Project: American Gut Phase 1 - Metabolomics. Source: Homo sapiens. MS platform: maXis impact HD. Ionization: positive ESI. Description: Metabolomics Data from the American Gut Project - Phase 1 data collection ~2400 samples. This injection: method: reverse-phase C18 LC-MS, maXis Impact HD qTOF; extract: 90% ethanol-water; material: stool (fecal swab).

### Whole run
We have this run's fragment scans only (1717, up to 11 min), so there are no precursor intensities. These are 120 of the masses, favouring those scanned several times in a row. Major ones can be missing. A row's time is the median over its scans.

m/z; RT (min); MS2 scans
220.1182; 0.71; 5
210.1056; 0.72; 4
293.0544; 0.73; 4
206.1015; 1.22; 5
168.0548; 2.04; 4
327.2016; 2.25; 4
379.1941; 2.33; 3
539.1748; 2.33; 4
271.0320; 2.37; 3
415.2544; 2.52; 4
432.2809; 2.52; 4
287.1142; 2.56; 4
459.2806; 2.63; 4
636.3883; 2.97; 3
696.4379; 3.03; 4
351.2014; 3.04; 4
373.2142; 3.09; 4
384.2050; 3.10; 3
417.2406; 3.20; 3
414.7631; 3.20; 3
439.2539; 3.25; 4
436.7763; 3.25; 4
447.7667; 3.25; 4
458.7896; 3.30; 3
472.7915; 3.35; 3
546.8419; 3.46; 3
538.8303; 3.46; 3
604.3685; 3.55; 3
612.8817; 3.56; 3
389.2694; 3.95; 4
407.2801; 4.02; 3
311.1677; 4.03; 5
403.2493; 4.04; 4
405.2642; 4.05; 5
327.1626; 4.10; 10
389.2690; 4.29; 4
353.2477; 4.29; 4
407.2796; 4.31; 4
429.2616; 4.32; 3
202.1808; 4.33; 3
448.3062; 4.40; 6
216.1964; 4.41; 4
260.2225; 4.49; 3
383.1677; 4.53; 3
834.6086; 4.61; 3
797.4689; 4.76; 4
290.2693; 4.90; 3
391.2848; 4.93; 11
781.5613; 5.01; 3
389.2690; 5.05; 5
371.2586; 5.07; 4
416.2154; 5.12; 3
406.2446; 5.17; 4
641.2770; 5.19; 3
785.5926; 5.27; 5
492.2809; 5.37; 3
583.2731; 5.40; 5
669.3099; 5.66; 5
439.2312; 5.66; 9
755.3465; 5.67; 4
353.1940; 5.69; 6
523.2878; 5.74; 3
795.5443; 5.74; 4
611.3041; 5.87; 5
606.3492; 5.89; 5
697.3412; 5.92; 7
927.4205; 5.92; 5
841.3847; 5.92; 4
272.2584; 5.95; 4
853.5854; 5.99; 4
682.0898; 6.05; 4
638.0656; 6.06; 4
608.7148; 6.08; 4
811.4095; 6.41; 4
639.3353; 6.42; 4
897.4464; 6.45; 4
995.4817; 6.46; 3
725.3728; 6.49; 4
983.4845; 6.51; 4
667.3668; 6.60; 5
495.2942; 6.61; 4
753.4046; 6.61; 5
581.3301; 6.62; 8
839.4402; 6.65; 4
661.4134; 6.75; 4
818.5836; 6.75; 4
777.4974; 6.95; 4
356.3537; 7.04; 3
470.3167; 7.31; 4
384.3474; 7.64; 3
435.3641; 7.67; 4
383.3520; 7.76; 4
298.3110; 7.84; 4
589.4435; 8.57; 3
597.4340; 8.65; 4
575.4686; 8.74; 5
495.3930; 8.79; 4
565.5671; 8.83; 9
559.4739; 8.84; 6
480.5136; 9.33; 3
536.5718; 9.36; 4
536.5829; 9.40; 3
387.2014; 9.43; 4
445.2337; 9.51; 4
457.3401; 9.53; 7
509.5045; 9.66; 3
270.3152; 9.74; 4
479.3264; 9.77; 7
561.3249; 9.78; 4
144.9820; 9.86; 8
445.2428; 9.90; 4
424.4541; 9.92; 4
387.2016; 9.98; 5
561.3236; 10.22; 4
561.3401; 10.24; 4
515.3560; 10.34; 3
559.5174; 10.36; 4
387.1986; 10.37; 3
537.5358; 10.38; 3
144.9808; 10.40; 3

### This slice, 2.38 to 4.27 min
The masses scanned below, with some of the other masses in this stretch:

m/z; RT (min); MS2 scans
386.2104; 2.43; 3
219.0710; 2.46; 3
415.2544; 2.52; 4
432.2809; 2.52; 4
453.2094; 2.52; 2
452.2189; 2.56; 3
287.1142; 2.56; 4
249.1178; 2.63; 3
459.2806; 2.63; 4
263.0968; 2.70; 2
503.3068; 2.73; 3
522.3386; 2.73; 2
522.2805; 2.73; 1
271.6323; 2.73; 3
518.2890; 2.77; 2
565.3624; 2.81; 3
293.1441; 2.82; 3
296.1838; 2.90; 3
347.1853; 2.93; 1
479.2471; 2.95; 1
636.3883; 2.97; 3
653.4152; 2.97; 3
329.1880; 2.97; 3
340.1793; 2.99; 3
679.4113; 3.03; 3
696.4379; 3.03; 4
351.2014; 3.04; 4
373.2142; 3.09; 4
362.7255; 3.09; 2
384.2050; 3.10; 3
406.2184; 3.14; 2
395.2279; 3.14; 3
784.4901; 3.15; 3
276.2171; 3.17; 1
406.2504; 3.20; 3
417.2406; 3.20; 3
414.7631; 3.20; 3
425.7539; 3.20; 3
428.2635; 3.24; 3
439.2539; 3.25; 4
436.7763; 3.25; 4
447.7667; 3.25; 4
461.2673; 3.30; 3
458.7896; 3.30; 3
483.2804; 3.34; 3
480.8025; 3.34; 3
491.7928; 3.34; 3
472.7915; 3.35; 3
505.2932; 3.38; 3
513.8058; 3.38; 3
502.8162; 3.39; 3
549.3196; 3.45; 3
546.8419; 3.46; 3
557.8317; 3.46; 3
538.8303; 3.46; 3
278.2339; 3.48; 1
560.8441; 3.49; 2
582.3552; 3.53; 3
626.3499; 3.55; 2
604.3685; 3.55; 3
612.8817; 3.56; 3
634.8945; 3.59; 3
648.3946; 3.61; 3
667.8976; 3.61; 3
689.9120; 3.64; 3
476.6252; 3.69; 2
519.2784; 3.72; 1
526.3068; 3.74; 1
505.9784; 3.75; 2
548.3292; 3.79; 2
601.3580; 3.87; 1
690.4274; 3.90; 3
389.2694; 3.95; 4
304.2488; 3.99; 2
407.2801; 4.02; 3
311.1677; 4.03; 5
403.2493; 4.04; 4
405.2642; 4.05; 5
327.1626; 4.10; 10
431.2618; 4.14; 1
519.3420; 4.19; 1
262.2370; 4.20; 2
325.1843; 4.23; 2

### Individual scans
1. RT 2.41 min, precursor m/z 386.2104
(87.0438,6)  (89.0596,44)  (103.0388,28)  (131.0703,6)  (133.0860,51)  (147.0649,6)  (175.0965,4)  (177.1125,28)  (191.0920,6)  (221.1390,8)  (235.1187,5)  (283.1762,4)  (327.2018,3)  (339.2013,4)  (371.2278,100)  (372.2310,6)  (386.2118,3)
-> Reads as magnesium adduct ion (MgC13H34N2O9+). (p = 0.74)

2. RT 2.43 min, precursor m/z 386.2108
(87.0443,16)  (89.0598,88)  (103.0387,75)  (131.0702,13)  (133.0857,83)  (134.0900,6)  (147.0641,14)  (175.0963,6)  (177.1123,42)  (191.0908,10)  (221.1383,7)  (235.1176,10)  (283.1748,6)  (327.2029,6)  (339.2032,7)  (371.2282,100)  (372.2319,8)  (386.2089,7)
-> Reads as magnesium adduct ion (MgC13H34N2O9+). (p = 0.74)

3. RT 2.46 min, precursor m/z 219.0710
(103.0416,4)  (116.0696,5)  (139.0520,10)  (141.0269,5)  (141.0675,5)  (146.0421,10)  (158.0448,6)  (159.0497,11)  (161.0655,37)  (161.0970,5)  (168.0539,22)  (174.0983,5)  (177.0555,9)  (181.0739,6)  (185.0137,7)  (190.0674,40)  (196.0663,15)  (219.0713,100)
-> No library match. No confident formula. Losses from the precursor: C2H4O2 to 159.0497.

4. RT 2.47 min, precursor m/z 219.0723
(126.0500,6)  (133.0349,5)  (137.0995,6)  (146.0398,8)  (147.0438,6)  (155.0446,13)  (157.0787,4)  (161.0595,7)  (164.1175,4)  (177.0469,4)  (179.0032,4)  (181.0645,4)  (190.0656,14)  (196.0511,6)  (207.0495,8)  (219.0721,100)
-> Best ion formula, uncertain: C9H12N2NaO3+. Another ion of the same compound would help confirm this.

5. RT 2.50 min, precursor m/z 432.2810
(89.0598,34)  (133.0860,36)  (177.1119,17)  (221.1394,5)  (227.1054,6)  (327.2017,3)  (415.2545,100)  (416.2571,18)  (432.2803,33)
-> Likely Nonaethylene glycol, OCCOCCOCCOCCOCCOCCOCCOCCOCCO (C18H38O10, [M+NH4]+). (p = 0.87).
Assigned peaks:
  89.0598: C4H9O2+ from *CCOCCO
  133.0860: C6H13O3+ from *CCOCCOCCO
  177.1119: C8H17O4+ from *CCOCCOCCOCCO
  227.1054: C15H15O2+
  415.2545: C18H39O10+ (loss of NH3)
  432.2803: precursor
Structure candidates for C18H38O10 [M+NH4]+, most likely first:
  Nonaethylene glycol, OCCOCCOCCOCCOCCOCCOCCOCCOCCO: 0.87
  not listed: 0.13

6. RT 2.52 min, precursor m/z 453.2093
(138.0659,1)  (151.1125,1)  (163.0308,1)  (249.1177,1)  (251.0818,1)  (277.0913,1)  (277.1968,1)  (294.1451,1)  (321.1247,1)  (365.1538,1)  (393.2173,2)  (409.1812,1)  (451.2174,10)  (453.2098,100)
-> Comes out with scan 5, and together they fit one molecule, C18H38O10, as [M+NH4]+ there and [M+K]+ here. That would make the ion C18H38KO10+.

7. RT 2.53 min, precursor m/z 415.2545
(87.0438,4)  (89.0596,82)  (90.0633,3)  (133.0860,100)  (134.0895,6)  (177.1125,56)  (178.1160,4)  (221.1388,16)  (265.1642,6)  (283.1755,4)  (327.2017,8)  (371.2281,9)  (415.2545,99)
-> Elutes with scan 5, and the two masses fit one molecule, C18H38O10, as [M+NH4]+ there and [M+H]+ here. Level 2: Nonaethylene glycol | C18H38O10 | [M+H]+ | C(CO)OCCOCCOCCOCCOCCOCCOCCOCCO.
Assigned peaks:
  87.0438: C4H7O2+
  89.0596: C4H9O2+ from *CCOCCO
  133.0860: C6H13O3+ from *CCOCCOCCO
  177.1125: C8H17O4+ from *CCOCCOCCOCCO
  221.1388: C10H21O5+ from *CCOCCOCCOCCOCCO
  265.1642: C12H25O6+ from *CCOCCOCCOCCOCCOCCO
  283.1755: C12H27O7+ from *OCCOCCOCCOCCOCCOCCO
  327.2017: C14H31O8+ from *OCCOCCOCCOCCOCCOCCOCCO
  371.2281: C16H35O9+ (loss of C2H4O)
  415.2545: precursor

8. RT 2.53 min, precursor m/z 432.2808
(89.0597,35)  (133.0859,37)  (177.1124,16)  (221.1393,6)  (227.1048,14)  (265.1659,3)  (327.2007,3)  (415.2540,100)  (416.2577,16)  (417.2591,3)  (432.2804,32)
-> Likely Nonaethylene glycol, OCCOCCOCCOCCOCCOCCOCCOCCOCCO (C18H38O10, [M+NH4]+). (p = 0.87).
Assigned peaks:
  89.0597: C4H9O2+ from *CCOCCO
  133.0859: C6H13O3+ from *CCOCCOCCO
  177.1124: C8H17O4+ from *CCOCCOCCOCCO
  227.1048: C15H15O2+
  415.2540: C18H39O10+ (loss of NH3)
  432.2804: precursor
Structure candidates for C18H38O10 [M+NH4]+, most likely first:
  Nonaethylene glycol, OCCOCCOCCOCCOCCOCCOCCOCCOCCO: 0.87
  not listed: 0.13

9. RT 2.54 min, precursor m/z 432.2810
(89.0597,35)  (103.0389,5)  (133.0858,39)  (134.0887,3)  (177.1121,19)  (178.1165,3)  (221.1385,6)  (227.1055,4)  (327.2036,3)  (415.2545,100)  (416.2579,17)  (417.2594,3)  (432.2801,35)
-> Likely Nonaethylene glycol, OCCOCCOCCOCCOCCOCCOCCOCCOCCO (C18H38O10, [M+NH4]+). (p = 0.87).
Assigned peaks:
  89.0597: C4H9O2+ from *CCOCCO
  103.0389: C4H7O3+
  133.0858: C6H13O3+ from *CCOCCOCCO
  177.1121: C8H17O4+ from *CCOCCOCCOCCO
  221.1385: C10H21O5+ from *CCOCCOCCOCCOCCO
  415.2545: C18H39O10+ (loss of NH3)
  432.2801: precursor
Structure candidates for C18H38O10 [M+NH4]+, most likely first:
  Nonaethylene glycol, OCCOCCOCCOCCOCCOCCOCCOCCOCCO: 0.87
  not listed: 0.13

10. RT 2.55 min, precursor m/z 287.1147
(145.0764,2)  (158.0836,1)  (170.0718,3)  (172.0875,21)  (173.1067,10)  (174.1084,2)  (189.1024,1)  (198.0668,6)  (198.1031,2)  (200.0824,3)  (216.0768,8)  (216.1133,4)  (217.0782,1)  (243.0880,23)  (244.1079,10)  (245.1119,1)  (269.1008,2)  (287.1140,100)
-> Likely 10-(2-hydroxyethyl)-7,8-dimethylbenzo[g]pteridine-2,4-dione, Cc1cc2nc3c(=O)[nH]c(=O)nc-3n(CCO)c2cc1C (C14H14N4O3, [M+H]+). (p = 0.77). Likely class: Pteridines and derivatives.
Assigned peaks:
  145.0764: C9H9N2+ (loss of C5H6N2O3)
  170.0718: C10H8N3+ (loss of C4H7NO3)
  172.0875: C10H10N3+ (loss of C4H5NO3)
  173.1067: C11H13N2+ (loss of C3H2N2O3)
  189.1024: C11H13N2O+ (loss of C3H2N2O2)
  198.1031: C12H12N3+ (loss of C2H3NO3)
  200.0824: C11H10N3O+ (loss of C3H5NO2)
  216.0768: C11H10N3O2+ (loss of C3H5NO)
  216.1133: C12H14N3O+ (loss of C2HNO2)
  243.0880: C12H11N4O2+ (loss of C2H4O)
  244.1079: C13H14N3O2+ (loss of HNCO)
  287.1140: precursor
Structure candidates for C14H14N4O3 [M+H]+, most likely first:
  10-(2-hydroxyethyl)-7,8-dimethylbenzo[g]pteridine-2,4-dione, Cc1cc2nc3c(=O)[nH]c(=O)nc-3n(CCO)c2cc1C: 0.77
  not listed: 0.23

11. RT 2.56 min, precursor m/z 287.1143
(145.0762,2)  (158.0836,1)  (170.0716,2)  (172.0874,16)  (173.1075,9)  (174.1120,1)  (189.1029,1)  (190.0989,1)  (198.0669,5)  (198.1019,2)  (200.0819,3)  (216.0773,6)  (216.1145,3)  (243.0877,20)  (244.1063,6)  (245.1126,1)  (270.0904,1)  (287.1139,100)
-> Likely 10-(2-hydroxyethyl)-7,8-dimethylbenzo[g]pteridine-2,4-dione, Cc1cc2nc3c(=O)[nH]c(=O)nc-3n(CCO)c2cc1C (C14H14N4O3, [M+H]+). (p = 0.77).
Assigned peaks:
  145.0762: C9H9N2+ (loss of C5H6N2O3)
  170.0716: C10H8N3+ (loss of C4H7NO3)
  172.0874: C10H10N3+ (loss of C4H5NO3)
  173.1075: C11H13N2+ (loss of C3H2N2O3)
  189.1029: C11H13N2O+ (loss of C3H2N2O2)
  198.1019: C12H12N3+ (loss of C2H3NO3)
  200.0819: C11H10N3O+ (loss of C3H5NO2)
  216.0773: C11H10N3O2+ (loss of C3H5NO)
  243.0877: C12H11N4O2+ (loss of C2H4O)
  244.1063: C13H14N3O2+ (loss of HNCO)
  287.1139: precursor
Structure candidates for C14H14N4O3 [M+H]+, most likely first:
  10-(2-hydroxyethyl)-7,8-dimethylbenzo[g]pteridine-2,4-dione, Cc1cc2nc3c(=O)[nH]c(=O)nc-3n(CCO)c2cc1C: 0.77
  not listed: 0.23

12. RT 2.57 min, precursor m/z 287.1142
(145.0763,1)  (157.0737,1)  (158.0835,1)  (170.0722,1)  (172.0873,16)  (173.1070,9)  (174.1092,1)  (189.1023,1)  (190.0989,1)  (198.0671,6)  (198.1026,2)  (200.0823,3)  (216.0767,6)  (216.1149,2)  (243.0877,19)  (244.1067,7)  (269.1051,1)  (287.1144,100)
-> Likely 10-(2-hydroxyethyl)-7,8-dimethylbenzo[g]pteridine-2,4-dione, Cc1cc2nc3c(=O)[nH]c(=O)nc-3n(CCO)c2cc1C (C14H14N4O3, [M+H]+). (p = 0.77).
Assigned peaks:
  145.0763: C9H9N2+ (loss of C5H6N2O3)
  172.0873: C10H10N3+ (loss of C4H5NO3)
  173.1070: C11H13N2+ (loss of C3H2N2O3)
  189.1023: C11H13N2O+ (loss of C3H2N2O2)
  198.1026: C12H12N3+ (loss of C2H3NO3)
  200.0823: C11H10N3O+ (loss of C3H5NO2)
  216.0767: C11H10N3O2+ (loss of C3H5NO)
  243.0877: C12H11N4O2+ (loss of C2H4O)
  244.1067: C13H14N3O2+ (loss of HNCO)
  287.1144: precursor
Structure candidates for C14H14N4O3 [M+H]+, most likely first:
  10-(2-hydroxyethyl)-7,8-dimethylbenzo[g]pteridine-2,4-dione, Cc1cc2nc3c(=O)[nH]c(=O)nc-3n(CCO)c2cc1C: 0.77
  not listed: 0.23

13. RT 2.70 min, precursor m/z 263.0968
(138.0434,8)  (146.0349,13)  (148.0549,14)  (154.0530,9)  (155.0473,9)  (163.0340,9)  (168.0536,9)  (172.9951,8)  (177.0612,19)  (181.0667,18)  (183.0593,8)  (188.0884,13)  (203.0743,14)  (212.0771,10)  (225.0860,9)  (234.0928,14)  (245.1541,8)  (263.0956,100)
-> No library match. No confident formula. Losses from the precursor: C2H4O2 to 203.0743.

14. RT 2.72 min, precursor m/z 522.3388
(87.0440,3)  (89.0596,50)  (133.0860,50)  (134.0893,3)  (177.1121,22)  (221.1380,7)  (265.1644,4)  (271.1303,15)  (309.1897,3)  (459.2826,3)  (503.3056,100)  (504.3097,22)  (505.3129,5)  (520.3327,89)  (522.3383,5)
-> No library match. No confident formula. By mass alone: 133.0860 C6H13O3+, 89.0596 C4H9O2+. Commonly read as 133.0860 (polyethylene glycol unit), 89.0596 (polyethylene glycol unit), though other structures fit.

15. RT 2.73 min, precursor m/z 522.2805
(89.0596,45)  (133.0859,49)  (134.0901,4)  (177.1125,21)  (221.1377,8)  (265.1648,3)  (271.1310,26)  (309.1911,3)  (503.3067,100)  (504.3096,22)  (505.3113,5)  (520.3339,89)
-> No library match. No confident formula. By mass alone: 133.0859 C6H13O3+, 89.0596 C4H9O2+. Commonly read as 133.0859 (polyethylene glycol unit), 89.0596 (polyethylene glycol unit), though other structures fit.

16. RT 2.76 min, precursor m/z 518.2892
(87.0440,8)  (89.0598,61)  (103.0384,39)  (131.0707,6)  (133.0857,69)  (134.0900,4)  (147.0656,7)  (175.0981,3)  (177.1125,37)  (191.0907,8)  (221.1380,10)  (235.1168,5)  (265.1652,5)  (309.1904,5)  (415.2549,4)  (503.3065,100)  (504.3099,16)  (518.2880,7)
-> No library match. No confident formula. By mass alone: 131.0707 C6H11O3+, 103.0384 C4H7O3+, 89.0598 C4H9O2+, 87.0440 C4H7O2+. Commonly read as 89.0598 (polyethylene glycol unit), though other structures fit.

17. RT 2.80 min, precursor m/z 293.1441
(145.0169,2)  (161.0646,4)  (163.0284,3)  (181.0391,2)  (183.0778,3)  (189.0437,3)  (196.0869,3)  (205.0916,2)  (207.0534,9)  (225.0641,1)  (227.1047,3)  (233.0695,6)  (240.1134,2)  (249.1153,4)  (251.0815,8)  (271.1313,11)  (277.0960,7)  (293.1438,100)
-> Reads as calcium adduct ion (CaC15H25O3+). (p = 0.55)

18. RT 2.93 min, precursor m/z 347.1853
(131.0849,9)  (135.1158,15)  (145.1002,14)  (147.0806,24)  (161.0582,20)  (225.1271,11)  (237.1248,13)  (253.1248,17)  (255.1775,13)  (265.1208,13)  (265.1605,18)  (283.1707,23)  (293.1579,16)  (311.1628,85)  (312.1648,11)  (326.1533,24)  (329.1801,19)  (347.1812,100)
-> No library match. No confident formula. Losses from the precursor: 2 H2O to 311.1628. By mass alone: 145.1002 C11H13+, 135.1158 C10H15+, 131.0849 C10H11+.

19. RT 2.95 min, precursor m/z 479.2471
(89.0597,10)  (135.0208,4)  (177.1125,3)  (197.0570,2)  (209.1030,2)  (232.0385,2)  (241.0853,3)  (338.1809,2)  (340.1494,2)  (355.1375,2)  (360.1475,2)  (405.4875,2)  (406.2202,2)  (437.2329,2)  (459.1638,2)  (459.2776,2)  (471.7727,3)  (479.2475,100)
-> Best ion formula, uncertain: C20H40NaO11+. Another ion of the same compound would help confirm this.

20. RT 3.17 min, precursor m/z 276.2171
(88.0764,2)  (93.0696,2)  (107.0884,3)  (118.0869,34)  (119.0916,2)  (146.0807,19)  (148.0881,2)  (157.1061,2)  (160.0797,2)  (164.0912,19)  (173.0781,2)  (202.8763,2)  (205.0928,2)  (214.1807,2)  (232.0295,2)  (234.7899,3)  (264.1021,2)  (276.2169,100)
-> Likely formula C14H29NO4 ([M+H]+, ion C14H30NO4+). (p = 0.78).
Assigned peaks:
  88.0764: C4H10NO+ (loss of C10H20O3)
  93.0696: C7H9+
  118.0869: C5H12NO2+ (loss of C9H18O2)
  146.0807: C6H12NO3+ (loss of C8H18O)
  164.0912: C6H14NO4+ (loss of C8H16)
  214.1807: C12H24NO2+ (loss of C2H6O2)
  276.2169: precursor

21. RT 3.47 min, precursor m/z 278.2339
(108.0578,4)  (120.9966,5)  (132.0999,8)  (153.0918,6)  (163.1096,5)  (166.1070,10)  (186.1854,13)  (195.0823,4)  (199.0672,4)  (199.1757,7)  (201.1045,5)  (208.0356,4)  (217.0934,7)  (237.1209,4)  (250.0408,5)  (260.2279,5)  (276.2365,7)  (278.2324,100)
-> Best ion formula, uncertain: C14H32NO4+. A better scan would help confirm this.

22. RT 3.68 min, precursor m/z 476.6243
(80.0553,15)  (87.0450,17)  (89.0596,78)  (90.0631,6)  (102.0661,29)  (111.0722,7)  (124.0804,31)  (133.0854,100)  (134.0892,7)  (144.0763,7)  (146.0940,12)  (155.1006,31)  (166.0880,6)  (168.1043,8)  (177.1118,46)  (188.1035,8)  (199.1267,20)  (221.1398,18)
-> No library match. No confident formula. By mass alone: 89.0596 C4H9O2+. Commonly read as 89.0596 (polyethylene glycol unit), though other structures fit.

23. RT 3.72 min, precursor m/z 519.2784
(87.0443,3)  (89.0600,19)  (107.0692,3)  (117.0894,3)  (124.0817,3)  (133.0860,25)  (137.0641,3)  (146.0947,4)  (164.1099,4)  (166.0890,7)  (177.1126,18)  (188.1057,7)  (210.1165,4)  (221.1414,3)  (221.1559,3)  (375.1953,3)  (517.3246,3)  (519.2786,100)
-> Best ion formula, uncertain: C25H43O11+. A better scan would help confirm this. (p = 0.82).
Assigned peaks:
  87.0443: C4H7O2+
  89.0600: C4H9O2+
  107.0692: C4H11O3+
  133.0860: C6H13O3+
  177.1126: C8H17O4+
  519.2786: precursor
Structure candidates for C25H42O11 [M+H]+, most likely first:
  O=Cc1ccc(OCCOCCOCCOCCOCCOCCOCCOCCOCCO)cc1: 0.15
  not listed: 0.85

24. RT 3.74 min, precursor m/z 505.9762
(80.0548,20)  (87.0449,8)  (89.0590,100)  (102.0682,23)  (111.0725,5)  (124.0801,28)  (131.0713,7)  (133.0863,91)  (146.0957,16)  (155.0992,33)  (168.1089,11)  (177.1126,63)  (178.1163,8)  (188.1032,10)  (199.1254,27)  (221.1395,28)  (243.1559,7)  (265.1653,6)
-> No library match. No confident formula. By mass alone: 146.0957 C10H12N+, 133.0863 C6H13O3+, 89.0590 C4H9O2+. Commonly read as 133.0863 (polyethylene glycol unit), 89.0590 (polyethylene glycol unit), though other structures fit.

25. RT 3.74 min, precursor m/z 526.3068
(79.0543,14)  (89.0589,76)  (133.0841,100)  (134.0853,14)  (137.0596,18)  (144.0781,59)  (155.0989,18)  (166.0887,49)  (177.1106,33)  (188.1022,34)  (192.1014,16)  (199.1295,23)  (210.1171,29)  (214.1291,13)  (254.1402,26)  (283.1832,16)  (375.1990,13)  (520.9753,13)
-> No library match. No confident formula. By mass alone: 89.0589 C4H9O2+, 79.0543 C6H7+. Commonly read as 89.0589 (polyethylene glycol unit), though other structures fit.

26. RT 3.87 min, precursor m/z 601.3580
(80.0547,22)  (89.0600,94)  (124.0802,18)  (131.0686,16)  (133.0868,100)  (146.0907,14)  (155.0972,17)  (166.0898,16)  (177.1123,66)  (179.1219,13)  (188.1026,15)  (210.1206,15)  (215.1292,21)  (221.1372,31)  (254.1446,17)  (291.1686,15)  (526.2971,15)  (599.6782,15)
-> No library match. No confident formula. By mass alone: 89.0600 C4H9O2+. Commonly read as 89.0600 (polyethylene glycol unit), though other structures fit.

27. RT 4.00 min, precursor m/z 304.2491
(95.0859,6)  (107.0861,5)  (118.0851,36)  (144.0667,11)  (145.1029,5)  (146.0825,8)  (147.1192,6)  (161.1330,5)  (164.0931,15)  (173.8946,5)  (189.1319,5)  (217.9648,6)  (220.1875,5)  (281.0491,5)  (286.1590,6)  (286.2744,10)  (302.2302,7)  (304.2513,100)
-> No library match. No confident formula. By mass alone: 118.0851 C5H12NO2+, 95.0859 C7H11+.

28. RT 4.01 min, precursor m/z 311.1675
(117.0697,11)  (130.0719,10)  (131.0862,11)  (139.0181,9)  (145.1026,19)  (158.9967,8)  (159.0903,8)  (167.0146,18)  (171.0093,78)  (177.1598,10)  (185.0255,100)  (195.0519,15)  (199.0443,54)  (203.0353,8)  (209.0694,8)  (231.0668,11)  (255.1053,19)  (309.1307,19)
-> Best ion formula, uncertain: C17H27O3S+.

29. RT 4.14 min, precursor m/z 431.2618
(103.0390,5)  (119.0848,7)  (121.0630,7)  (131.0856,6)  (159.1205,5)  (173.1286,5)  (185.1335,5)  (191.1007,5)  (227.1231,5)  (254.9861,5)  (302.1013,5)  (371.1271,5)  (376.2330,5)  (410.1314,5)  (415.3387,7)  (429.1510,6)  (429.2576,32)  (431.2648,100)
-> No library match. No confident formula. By mass alone: 131.0856 C10H11+, 119.0848 C9H11+, 103.0390 C4H7O3+.

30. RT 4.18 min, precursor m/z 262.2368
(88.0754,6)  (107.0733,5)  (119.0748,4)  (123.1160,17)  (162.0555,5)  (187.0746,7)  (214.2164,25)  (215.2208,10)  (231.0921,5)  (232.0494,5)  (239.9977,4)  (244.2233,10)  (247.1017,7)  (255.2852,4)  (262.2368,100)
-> Best ion formula, uncertain: C14H32NO3+. A better scan would help confirm this.

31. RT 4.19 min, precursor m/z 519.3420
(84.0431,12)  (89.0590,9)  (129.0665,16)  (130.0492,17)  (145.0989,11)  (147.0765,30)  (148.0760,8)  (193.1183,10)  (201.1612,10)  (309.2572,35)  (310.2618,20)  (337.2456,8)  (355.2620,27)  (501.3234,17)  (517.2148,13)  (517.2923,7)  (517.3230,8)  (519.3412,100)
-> Best ion formula, uncertain: C29H47N2O6+.

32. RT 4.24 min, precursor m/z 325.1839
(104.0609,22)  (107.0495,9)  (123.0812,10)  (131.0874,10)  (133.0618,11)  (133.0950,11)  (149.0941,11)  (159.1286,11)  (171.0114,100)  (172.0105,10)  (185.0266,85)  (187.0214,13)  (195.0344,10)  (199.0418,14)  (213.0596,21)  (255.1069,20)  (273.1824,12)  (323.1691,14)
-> Best ion formula, uncertain: C18H29O3S+. (p = 0.55).
Assigned peaks:
  104.0609: C8H8+•
  107.0495: C7H7O+
  123.0812: C8H11O+
  171.0114: C7H7O3S+ (loss of C11H22)
  185.0266: C8H9O3S+ (loss of C10H20)
  199.0418: C9H11O3S+ (loss of C9H18)

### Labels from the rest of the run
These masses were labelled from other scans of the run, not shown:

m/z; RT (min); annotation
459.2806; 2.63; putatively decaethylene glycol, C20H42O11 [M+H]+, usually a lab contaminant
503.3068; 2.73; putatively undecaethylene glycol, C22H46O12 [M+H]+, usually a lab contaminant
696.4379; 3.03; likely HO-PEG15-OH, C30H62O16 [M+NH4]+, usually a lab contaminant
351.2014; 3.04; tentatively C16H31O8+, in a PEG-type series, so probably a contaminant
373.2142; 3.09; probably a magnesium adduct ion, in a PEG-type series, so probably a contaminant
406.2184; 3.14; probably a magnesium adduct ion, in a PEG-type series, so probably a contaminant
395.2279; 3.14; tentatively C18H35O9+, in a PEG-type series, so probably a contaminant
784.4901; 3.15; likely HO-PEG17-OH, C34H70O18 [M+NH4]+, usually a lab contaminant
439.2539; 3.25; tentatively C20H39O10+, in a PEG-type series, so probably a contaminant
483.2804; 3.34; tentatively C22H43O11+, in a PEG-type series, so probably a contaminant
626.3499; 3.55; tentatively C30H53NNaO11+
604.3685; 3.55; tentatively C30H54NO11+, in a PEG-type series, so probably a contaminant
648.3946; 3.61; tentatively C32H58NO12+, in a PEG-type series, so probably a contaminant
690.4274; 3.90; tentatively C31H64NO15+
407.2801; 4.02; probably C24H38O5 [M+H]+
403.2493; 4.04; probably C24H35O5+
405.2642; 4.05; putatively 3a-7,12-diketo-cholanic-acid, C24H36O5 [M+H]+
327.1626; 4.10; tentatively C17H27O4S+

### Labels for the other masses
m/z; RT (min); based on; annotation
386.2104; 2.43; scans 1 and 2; probably a magnesium adduct ion
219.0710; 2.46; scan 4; tentatively C9H12N2NaO3+
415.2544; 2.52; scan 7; putatively Nonaethylene glycol, C18H38O10 [M+H]+, usually a lab contaminant
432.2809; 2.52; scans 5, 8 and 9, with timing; probably [M+NH4]+ of the molecule that gives 415.2544 (putatively Nonaethylene glycol), usually a lab contaminant
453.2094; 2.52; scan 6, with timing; probably [M+K]+ of the molecule that gives 415.2544 (putatively Nonaethylene glycol), usually a lab contaminant
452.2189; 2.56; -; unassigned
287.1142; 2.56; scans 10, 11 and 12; likely 10-(2-hydroxyethyl)-7,8-dimethylbenzo[g]pteridine-2,4-dione, C14H14N4O3 [M+H]+
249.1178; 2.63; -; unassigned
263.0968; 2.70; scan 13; unassigned
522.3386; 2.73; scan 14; unassigned
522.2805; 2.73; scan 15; unassigned
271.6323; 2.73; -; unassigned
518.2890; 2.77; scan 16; unassigned
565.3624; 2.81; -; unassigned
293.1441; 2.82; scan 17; probably a calcium adduct ion
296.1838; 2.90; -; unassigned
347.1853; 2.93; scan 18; unassigned
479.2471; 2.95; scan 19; tentatively C20H40NaO11+
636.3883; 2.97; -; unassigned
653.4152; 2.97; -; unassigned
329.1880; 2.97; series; probably an ethoxylated polymer, in a series with steps of C2H4O
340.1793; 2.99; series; probably an ethoxylated polymer, in a series with steps of C2H4O
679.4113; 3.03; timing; probably [M+H]+ of the molecule that gives 696.4379 (likely HO-PEG15-OH), usually a lab contaminant
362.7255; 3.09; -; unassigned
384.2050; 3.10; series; probably an ethoxylated polymer, in a series with steps of C2H4O
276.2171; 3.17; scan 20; probably C14H29NO4 [M+H]+
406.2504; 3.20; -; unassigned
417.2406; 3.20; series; probably an ethoxylated polymer, in a series with steps of C2H4O
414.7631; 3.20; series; probably an ethoxylated polymer, in a series with steps of C2H4O
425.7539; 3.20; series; probably an ethoxylated polymer, in a series with steps of C2H4O
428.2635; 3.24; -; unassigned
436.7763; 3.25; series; probably an ethoxylated polymer, in a series with steps of C2H4O
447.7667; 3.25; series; probably an ethoxylated polymer, in a series with steps of C2H4O
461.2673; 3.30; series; probably an ethoxylated polymer, in a series with steps of C2H4O
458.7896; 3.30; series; probably an ethoxylated polymer, in a series with steps of C2H4O
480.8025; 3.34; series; probably an ethoxylated polymer, in a series with steps of C2H4O
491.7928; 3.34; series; probably an ethoxylated polymer, in a series with steps of C2H4O
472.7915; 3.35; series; probably an ethoxylated polymer, in a series with steps of C2H4O
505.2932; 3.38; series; probably an ethoxylated polymer, in a series with steps of C2H4O
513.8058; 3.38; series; probably an ethoxylated polymer, in a series with steps of C2H4O
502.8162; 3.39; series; probably an ethoxylated polymer, in a series with steps of C2H4O
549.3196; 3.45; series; probably an ethoxylated polymer, in a series with steps of C2H4O
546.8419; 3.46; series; probably an ethoxylated polymer, in a series with steps of C2H4O
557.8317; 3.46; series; probably an ethoxylated polymer, in a series with steps of C2H4O
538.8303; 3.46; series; probably an ethoxylated polymer, in a series with steps of C2H4O
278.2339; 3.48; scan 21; tentatively C14H32NO4+
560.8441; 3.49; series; probably an ethoxylated polymer, in a series with steps of C2H4O
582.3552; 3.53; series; probably an ethoxylated polymer, in a series with steps of C2H4O
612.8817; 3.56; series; probably an ethoxylated polymer, in a series with steps of C2H4O
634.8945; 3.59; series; probably an ethoxylated polymer, in a series with steps of C2H4O
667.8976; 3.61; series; probably an ethoxylated polymer, in a series with steps of C2H4O
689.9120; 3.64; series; probably an ethoxylated polymer, in a series with steps of C2H4O
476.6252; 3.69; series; probably an ethoxylated polymer, in a series with steps of C2H4O
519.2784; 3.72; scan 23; tentatively C25H43O11+
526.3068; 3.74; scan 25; unassigned
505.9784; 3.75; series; probably an ethoxylated polymer, in a series with steps of C2H4O
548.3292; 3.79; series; probably an ethoxylated polymer, in a series with steps of C2H4O
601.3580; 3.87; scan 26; unassigned
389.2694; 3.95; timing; probably [M+H-H2O]+ of the molecule that gives 407.2801 (C24H38O5)
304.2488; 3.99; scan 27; unassigned
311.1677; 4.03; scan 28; tentatively C17H27O3S+
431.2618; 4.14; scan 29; unassigned
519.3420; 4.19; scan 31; tentatively C29H47N2O6+
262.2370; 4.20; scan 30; tentatively C14H32NO3+
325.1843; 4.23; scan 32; tentatively C18H29O3S+

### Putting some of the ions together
- At 2.52 min, 3 masses probably come from one molecule, putatively Nonaethylene glycol (C18H38O10), usually a lab contaminant: 415.2544 [M+H]+, 432.2809 [M+NH4]+ and 453.2094 [M+K]+.
- At 3.03 min, 2 masses probably come from one molecule, likely HO-PEG15-OH (C30H62O16), usually a lab contaminant: 696.4379 [M+NH4]+ and 679.4113 [M+H]+.
- At 4.02 min, 2 masses probably come from one molecule, C24H38O5: 407.2801 [M+H]+ and 389.2694 [M+H-H2O]+.